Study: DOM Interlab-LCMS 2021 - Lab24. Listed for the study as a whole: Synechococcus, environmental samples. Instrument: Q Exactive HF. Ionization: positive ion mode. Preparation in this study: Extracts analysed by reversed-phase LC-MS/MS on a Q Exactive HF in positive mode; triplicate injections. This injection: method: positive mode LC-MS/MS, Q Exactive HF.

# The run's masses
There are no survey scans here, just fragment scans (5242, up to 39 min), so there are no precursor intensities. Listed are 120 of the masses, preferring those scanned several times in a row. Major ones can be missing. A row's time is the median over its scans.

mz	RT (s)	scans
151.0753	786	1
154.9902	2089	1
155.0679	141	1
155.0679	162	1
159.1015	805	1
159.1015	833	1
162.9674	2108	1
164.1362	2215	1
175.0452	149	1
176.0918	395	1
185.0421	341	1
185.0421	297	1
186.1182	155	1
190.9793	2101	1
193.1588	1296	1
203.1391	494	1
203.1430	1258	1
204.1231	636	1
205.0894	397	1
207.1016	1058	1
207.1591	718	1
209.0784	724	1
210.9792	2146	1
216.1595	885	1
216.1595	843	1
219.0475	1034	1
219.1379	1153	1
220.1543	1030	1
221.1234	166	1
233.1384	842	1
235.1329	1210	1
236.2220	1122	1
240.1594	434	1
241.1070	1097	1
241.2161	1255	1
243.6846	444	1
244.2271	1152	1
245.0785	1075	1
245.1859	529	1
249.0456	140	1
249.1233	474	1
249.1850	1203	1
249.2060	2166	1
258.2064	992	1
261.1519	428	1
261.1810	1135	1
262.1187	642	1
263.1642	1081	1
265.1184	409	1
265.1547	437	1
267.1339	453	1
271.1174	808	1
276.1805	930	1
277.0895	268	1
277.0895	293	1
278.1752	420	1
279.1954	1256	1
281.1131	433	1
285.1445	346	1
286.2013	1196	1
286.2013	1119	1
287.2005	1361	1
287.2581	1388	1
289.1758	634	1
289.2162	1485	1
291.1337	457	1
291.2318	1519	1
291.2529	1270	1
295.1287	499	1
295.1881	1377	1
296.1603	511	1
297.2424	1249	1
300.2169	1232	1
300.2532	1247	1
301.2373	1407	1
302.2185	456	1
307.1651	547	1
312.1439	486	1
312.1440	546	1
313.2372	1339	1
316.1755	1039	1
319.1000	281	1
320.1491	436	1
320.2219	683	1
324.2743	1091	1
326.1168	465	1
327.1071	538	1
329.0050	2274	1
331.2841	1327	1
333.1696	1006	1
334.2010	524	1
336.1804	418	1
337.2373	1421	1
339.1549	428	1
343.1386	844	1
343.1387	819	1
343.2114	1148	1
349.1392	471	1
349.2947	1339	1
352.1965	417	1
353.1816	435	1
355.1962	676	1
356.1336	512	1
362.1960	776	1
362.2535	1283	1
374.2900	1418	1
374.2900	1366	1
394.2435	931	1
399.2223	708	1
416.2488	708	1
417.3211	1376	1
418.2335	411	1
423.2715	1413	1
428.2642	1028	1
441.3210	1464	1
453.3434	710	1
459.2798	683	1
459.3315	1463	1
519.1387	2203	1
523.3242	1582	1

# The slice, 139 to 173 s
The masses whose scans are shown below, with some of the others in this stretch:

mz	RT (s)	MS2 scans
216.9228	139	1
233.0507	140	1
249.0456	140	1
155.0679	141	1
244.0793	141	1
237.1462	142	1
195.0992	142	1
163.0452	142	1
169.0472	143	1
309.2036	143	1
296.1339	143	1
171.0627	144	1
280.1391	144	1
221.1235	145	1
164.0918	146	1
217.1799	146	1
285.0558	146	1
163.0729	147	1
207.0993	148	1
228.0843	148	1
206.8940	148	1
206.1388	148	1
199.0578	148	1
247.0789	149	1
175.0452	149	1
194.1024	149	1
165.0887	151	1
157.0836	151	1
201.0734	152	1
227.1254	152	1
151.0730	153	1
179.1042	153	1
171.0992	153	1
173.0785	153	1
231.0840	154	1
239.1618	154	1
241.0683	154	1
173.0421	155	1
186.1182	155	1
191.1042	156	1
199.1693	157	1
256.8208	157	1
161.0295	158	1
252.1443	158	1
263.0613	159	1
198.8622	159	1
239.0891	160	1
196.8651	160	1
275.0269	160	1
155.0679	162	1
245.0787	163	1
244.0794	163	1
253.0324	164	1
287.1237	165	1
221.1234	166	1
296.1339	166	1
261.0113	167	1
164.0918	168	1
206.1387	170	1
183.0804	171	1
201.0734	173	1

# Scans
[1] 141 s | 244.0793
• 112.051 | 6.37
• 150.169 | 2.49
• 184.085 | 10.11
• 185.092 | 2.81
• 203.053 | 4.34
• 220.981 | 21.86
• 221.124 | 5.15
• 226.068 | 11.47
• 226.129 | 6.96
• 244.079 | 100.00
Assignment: Tentative composition C8H15NNaO6+. This ion alone may not settle the call.

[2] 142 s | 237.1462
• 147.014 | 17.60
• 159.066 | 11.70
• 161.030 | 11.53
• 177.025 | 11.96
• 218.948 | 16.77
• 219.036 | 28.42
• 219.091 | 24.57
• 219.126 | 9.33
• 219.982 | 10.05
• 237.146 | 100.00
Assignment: Tentative composition C12H22NaO3+. This ion alone may not settle the call.

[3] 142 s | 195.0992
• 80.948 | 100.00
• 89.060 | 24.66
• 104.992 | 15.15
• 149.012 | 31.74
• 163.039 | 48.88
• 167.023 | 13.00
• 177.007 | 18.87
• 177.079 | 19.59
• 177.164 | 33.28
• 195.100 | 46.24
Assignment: The ion is C9H16NaO3+. This ion alone may not settle the call. Some main peaks are unassigned, so the spectrum may be mixed.

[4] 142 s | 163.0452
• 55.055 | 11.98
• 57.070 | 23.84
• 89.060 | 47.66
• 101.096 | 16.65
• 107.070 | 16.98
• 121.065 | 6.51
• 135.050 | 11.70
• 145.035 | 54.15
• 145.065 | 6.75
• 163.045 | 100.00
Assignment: Precursor loses H2O to 145.035, CO to 135.050.

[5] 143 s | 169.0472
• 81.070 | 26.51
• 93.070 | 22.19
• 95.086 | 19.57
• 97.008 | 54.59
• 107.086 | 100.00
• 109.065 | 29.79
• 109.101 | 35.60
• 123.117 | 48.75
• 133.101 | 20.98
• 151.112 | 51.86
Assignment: Tentative composition C6H10NaO4+. A better scan would help confirm this. Some main peaks are unassigned, so the spectrum may be mixed.

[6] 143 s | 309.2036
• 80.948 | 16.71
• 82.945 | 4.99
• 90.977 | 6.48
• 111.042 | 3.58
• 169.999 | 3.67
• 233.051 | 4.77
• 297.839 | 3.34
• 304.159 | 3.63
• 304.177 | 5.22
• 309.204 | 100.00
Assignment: Tentative composition C16H30NaO4+. This ion alone may not settle the call.

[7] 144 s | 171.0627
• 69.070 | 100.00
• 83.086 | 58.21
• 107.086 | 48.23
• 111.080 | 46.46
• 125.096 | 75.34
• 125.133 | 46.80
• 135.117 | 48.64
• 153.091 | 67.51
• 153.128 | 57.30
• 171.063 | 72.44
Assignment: Ion C6H12NaO4+, likely [M+Na]+ of C6H12O4; structure open.

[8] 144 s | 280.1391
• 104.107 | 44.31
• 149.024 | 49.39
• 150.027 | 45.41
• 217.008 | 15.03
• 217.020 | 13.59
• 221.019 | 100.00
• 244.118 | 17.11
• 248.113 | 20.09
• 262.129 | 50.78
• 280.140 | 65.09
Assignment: Ion C11H22NO7+, likely [M+H]+ of C11H21NO7; structure open.
Fragment ions: 104.107 = C5H14NO+ (C6H8O6 lost); 149.024 = C8H5O3+; 244.118 = C11H18NO5+ (2 H2O lost); 248.113 = C10H18NO6+ (CH4O lost); 262.129 = C11H20NO6+ (H2O lost); 280.140 = C11H22NO7+ (precursor)

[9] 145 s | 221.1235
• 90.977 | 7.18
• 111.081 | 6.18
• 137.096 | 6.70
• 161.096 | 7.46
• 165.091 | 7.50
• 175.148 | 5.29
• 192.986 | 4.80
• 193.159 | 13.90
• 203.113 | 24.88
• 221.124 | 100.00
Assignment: Precursor loses H2O to 203.113.

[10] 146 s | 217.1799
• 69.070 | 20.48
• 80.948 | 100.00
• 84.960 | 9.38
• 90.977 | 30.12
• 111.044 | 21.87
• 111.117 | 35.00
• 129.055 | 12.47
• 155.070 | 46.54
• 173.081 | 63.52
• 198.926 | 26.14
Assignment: Tentative composition C12H25O3+.

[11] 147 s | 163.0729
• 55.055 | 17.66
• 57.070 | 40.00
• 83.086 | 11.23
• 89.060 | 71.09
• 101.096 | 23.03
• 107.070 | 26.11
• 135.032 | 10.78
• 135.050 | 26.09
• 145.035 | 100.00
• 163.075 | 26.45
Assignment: Tentative composition C10H11O2+.

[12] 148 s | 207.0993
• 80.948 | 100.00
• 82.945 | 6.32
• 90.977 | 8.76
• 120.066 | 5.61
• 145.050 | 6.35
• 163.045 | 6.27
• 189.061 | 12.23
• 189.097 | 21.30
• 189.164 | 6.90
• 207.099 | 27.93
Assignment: Low-mass fragments fit 145.050 C6H9O4+, 120.066 C4H10NO3+.

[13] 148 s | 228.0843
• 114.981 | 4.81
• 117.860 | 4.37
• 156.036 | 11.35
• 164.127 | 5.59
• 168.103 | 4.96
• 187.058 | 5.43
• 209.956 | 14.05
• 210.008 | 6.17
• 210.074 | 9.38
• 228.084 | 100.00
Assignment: Tentative composition C8H15NNaO5+. The call may need more than this one scan.

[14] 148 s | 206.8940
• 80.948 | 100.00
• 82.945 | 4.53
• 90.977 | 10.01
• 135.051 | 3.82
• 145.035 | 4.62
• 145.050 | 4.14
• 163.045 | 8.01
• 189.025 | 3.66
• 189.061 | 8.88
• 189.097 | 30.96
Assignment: Probably not a sample metabolite as such: salt cluster ion, CHO2Cl2Na4+.

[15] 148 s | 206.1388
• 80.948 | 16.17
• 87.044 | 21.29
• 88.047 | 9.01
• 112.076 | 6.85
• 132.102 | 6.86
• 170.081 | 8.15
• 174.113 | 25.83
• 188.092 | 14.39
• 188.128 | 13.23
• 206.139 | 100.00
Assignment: Ion C9H20NO4+, likely [M+H]+ of C9H19NO4; structure open.
Fragment ions: 87.044 = C4H7O2+ (C5H13NO2 lost); 112.076 = C6H10NO+; 132.102 = C6H14NO2+ (C3H6O2 lost); 174.113 = C8H16NO3+ (CH4O lost); 188.128 = C9H18NO3+ (H2O lost); 206.139 = C9H20NO4+ (precursor)

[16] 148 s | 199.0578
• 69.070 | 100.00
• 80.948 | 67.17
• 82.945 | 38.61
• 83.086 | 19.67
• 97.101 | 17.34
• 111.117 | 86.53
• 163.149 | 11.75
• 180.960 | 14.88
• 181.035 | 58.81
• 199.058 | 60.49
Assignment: Tentative composition C7H12NaO5+.

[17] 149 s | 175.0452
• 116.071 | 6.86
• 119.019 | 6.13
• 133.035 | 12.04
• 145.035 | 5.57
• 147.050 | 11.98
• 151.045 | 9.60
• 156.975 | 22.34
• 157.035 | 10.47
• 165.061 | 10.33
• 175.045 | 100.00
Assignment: Precursor loses H2O to 157.035, CO to 147.050, CH2O to 145.035, C2H2O to 133.035.

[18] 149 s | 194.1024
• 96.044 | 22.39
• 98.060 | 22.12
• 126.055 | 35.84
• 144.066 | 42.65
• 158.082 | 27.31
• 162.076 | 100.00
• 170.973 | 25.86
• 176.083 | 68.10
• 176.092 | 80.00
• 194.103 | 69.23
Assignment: Precursor loses H2O to 176.092, CH4O to 162.076, 2 H2O to 158.082. Low-mass fragments fit 162.076 C6H12NO4+.

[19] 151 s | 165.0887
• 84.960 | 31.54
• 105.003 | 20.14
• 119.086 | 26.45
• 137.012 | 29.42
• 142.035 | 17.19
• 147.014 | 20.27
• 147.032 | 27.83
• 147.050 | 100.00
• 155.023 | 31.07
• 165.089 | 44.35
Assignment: Unassigned.

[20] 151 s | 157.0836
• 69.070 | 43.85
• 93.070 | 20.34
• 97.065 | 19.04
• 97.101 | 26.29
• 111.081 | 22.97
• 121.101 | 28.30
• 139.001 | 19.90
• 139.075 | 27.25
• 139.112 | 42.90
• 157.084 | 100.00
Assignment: Ion C6H14NaO3+, likely [M+Na]+ of C6H14O3; structure open.

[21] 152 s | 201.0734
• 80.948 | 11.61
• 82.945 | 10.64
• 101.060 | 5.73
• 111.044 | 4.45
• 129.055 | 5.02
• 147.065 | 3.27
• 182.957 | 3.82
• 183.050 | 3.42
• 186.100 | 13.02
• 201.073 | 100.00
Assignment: Tentative composition C7H14NaO5+.

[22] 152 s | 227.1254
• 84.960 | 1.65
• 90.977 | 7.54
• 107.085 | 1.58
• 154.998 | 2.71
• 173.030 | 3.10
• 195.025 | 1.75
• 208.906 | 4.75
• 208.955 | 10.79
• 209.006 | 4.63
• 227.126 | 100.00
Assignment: The ion is C10H20NaO4+. This ion alone may not settle the call.

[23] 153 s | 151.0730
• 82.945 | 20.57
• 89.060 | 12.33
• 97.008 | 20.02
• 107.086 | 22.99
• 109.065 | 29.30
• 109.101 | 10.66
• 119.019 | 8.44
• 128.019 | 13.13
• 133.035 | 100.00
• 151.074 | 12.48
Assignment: Low-mass fragments fit 109.065 C7H9O+, 89.060 C4H9O2+.

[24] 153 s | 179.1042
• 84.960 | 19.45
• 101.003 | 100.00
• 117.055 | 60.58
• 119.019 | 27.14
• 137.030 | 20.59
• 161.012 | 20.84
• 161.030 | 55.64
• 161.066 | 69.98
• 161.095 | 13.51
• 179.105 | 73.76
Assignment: The ion is C9H16NaO2+. This ion alone may not settle the call.

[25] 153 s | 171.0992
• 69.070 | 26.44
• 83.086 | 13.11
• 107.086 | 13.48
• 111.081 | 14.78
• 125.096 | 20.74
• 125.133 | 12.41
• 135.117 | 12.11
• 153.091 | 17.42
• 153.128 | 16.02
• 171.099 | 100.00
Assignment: Unknown.

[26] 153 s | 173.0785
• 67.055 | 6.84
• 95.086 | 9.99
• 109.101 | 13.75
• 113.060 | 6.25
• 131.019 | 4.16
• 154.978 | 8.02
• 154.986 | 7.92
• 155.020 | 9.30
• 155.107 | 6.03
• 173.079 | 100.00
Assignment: Tentative composition C6H14NaO4+.

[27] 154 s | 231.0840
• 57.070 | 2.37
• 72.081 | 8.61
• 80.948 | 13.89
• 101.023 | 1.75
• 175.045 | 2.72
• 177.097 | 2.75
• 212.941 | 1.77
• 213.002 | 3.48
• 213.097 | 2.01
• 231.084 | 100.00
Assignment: Low-mass fragments fit 72.081 C4H10N+, 57.070 C4H9+.

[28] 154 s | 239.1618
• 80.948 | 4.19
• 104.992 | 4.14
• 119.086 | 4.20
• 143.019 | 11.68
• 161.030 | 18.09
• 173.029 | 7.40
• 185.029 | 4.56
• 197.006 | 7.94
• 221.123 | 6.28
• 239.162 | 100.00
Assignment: Tentative composition C12H24NaO3+. This ion alone may not settle the call.

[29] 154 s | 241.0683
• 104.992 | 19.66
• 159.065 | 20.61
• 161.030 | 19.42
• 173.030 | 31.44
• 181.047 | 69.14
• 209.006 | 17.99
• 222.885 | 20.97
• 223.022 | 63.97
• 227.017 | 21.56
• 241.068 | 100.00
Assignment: [M+Na]+ of C9H14O6; a weak lead is triacetin, CC(=O)OCC(COC(C)=O)OC(C)=O or something close to it.

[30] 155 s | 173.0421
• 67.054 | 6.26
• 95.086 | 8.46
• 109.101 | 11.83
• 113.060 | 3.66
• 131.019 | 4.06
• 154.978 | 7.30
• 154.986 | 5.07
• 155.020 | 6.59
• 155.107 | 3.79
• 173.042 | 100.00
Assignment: No annotation.

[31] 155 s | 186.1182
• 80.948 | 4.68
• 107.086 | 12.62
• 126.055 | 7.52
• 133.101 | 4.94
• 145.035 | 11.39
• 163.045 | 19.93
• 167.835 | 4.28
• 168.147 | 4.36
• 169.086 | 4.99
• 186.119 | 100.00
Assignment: No annotation.

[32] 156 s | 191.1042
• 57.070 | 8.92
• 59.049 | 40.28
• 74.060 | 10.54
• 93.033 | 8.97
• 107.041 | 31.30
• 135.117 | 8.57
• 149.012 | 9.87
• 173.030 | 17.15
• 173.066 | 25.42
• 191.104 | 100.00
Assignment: Tentative composition C10H16NaO2+.

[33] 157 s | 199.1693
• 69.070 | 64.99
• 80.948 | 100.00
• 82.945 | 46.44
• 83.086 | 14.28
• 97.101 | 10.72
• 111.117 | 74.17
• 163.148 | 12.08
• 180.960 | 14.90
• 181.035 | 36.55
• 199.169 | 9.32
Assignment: The ion is C12H23O2+.

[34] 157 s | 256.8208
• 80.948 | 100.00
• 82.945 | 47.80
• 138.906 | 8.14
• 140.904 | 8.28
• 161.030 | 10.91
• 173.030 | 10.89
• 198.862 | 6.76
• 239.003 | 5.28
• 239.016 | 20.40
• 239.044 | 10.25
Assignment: Likely inorganic or metal-containing ion.

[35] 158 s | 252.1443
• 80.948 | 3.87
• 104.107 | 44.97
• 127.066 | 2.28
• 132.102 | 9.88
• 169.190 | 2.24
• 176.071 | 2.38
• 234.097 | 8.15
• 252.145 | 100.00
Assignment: Ion C10H22NO6+, likely [M]+ of C10H22NO6; structure open.
Fragment ions: 104.107 = C5H14NO+ (C5H8O5 lost); 132.102 = C6H14NO2+ (C4H8O4 lost); 252.145 = C10H22NO6+ (precursor)
Candidates for C10H22NO6 [M]+, with the chance of each: 0.20 C[N+](C)(C)CCOC(=O)C(O)C(O)C(O)CO (in silico); 0.80 not listed

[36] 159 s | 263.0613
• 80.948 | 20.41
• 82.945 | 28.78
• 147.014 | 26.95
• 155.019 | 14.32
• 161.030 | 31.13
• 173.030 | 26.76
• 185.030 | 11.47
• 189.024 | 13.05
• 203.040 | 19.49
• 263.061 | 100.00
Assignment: Precursor loses C2H4O2 to 203.040.

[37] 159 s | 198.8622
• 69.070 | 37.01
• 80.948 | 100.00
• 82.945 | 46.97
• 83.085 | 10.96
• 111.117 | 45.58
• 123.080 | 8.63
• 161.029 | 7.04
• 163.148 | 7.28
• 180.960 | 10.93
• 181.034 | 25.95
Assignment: Unassigned.

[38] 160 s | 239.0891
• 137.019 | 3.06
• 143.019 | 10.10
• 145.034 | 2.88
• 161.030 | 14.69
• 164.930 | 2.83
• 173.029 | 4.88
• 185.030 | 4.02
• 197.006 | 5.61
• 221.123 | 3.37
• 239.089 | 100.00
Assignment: Tentative composition C10H16NaO5+. This ion alone may not settle the call.

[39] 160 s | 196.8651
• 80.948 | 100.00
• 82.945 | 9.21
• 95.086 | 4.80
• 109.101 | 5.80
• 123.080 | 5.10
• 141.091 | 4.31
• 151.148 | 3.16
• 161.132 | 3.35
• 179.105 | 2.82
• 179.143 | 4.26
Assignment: Not annotated.

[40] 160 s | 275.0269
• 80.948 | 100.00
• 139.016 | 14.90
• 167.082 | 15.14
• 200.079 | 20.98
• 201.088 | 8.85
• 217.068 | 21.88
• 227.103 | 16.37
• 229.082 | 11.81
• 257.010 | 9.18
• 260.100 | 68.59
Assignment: Unknown.

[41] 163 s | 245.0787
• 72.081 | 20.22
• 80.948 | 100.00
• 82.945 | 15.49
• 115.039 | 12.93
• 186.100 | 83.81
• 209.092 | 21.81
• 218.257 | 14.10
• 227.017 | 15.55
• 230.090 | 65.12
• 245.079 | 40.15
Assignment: The ion is C12H14NaO4+. This ion alone may not settle the call.

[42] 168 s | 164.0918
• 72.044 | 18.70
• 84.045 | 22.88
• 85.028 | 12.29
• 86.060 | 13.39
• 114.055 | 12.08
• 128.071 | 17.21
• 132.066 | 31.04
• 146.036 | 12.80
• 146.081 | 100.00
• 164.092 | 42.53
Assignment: Ion C6H14NO4+, likely [M+H]+ of C6H13NO4; structure open.
Fragment ions: 72.044 = C3H6NO+ (C3H8O3 lost); 84.045 = C4H6NO+; 85.028 = C4H5O2+; 86.060 = C4H8NO+ (C2H6O3 lost); 114.055 = C5H8NO2+; 128.071 = C6H10NO2+ (2 H2O lost); 132.066 = C5H10NO3+ (CH4O lost); 146.081 = C6H12NO3+ (H2O lost); 164.092 = C6H14NO4+ (precursor)

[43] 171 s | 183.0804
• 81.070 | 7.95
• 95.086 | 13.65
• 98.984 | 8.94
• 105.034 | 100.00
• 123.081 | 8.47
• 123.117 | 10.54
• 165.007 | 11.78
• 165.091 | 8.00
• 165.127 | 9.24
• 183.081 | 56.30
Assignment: Ion C13H11O+, likely [M+H]+ of C13H10O; structure open.
Fragment ions: 105.034 = C7H5O+ (C6H6 lost); 183.081 = C13H11O+ (precursor)
Candidates for C13H10O [M+H]+, with the chance of each: 0.35 Benzophenone, O=C(c1ccccc1)c1ccccc1; 0.65 not listed

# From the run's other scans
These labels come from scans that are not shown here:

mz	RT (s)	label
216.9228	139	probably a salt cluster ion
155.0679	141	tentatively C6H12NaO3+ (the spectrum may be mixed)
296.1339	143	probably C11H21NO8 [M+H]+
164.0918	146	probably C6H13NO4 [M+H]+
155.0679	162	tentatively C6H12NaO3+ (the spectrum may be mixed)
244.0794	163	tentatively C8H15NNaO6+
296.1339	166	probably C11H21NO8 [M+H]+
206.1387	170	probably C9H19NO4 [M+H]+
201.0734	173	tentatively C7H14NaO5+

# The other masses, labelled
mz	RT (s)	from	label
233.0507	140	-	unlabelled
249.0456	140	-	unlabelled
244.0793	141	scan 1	tentatively C8H15NNaO6+
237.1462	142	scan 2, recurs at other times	tentatively C12H22NaO3+ (perhaps background, or a peak's tail)
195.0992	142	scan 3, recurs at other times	probably C9H16NaO3+ (the spectrum may be mixed) (perhaps background, or a peak's tail)
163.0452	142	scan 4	unlabelled
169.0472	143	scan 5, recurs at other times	tentatively C6H10NaO4+ (the spectrum may be mixed) (perhaps background, or a peak's tail)
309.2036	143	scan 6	tentatively C16H30NaO4+
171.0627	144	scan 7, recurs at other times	probably C6H12O4 [M+Na]+ (perhaps background, or a peak's tail)
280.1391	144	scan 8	probably C11H21NO7 [M+H]+
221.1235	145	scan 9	unlabelled
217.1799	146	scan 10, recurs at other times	tentatively C12H25O3+ (perhaps background, or a peak's tail)
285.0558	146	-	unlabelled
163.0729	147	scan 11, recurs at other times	tentatively C10H11O2+ (perhaps background, or a peak's tail)
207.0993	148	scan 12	unlabelled
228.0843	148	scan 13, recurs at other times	tentatively C8H15NNaO5+ (perhaps background, or a peak's tail)
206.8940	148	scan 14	probably a salt cluster ion
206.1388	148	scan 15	probably C9H19NO4 [M+H]+
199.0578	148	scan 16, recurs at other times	tentatively C7H12NaO5+ (perhaps background, or a peak's tail)
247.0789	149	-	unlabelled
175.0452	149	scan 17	unlabelled
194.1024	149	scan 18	unlabelled
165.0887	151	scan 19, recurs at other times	unlabelled (perhaps background, or a peak's tail)
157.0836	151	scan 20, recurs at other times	probably C6H14O3 [M+Na]+ (perhaps background, or a peak's tail)
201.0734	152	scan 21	tentatively C7H14NaO5+
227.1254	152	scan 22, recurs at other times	probably C10H20NaO4+ (perhaps background, or a peak's tail)
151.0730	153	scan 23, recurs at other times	unlabelled (perhaps background, or a peak's tail)
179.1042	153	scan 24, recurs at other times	probably C9H16NaO2+ (perhaps background, or a peak's tail)
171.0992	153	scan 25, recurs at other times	unlabelled (perhaps background, or a peak's tail)
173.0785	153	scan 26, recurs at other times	tentatively C6H14NaO4+ (perhaps background, or a peak's tail)
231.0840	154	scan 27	unlabelled
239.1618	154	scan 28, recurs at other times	tentatively C12H24NaO3+ (perhaps background, or a peak's tail)
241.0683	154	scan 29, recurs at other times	tentatively triacetin or an isomer, C9H14O6 [M+Na]+ (perhaps background, or a peak's tail)
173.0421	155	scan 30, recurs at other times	unlabelled (perhaps background, or a peak's tail)
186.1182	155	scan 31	unlabelled
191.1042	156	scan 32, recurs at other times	tentatively C10H16NaO2+ (perhaps background, or a peak's tail)
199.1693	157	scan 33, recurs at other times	probably C12H23O2+ (perhaps background, or a peak's tail)
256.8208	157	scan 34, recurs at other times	probably an inorganic or metal-containing ion (perhaps background, or a peak's tail)
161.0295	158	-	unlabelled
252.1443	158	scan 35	probably C10H22NO6 [M]+
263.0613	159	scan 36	unlabelled
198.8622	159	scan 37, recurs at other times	unlabelled (perhaps background, or a peak's tail)
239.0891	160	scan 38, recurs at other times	tentatively C10H16NaO5+ (perhaps background, or a peak's tail)
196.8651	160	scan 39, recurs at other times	unlabelled (perhaps background, or a peak's tail)
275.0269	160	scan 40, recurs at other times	unlabelled (perhaps background, or a peak's tail)
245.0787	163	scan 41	probably C12H14NaO4+
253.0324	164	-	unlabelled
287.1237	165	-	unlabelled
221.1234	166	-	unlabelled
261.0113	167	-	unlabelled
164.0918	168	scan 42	probably C6H13NO4 [M+H]+
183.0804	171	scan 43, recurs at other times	probably C13H10O [M+H]+ (perhaps background, or a peak's tail)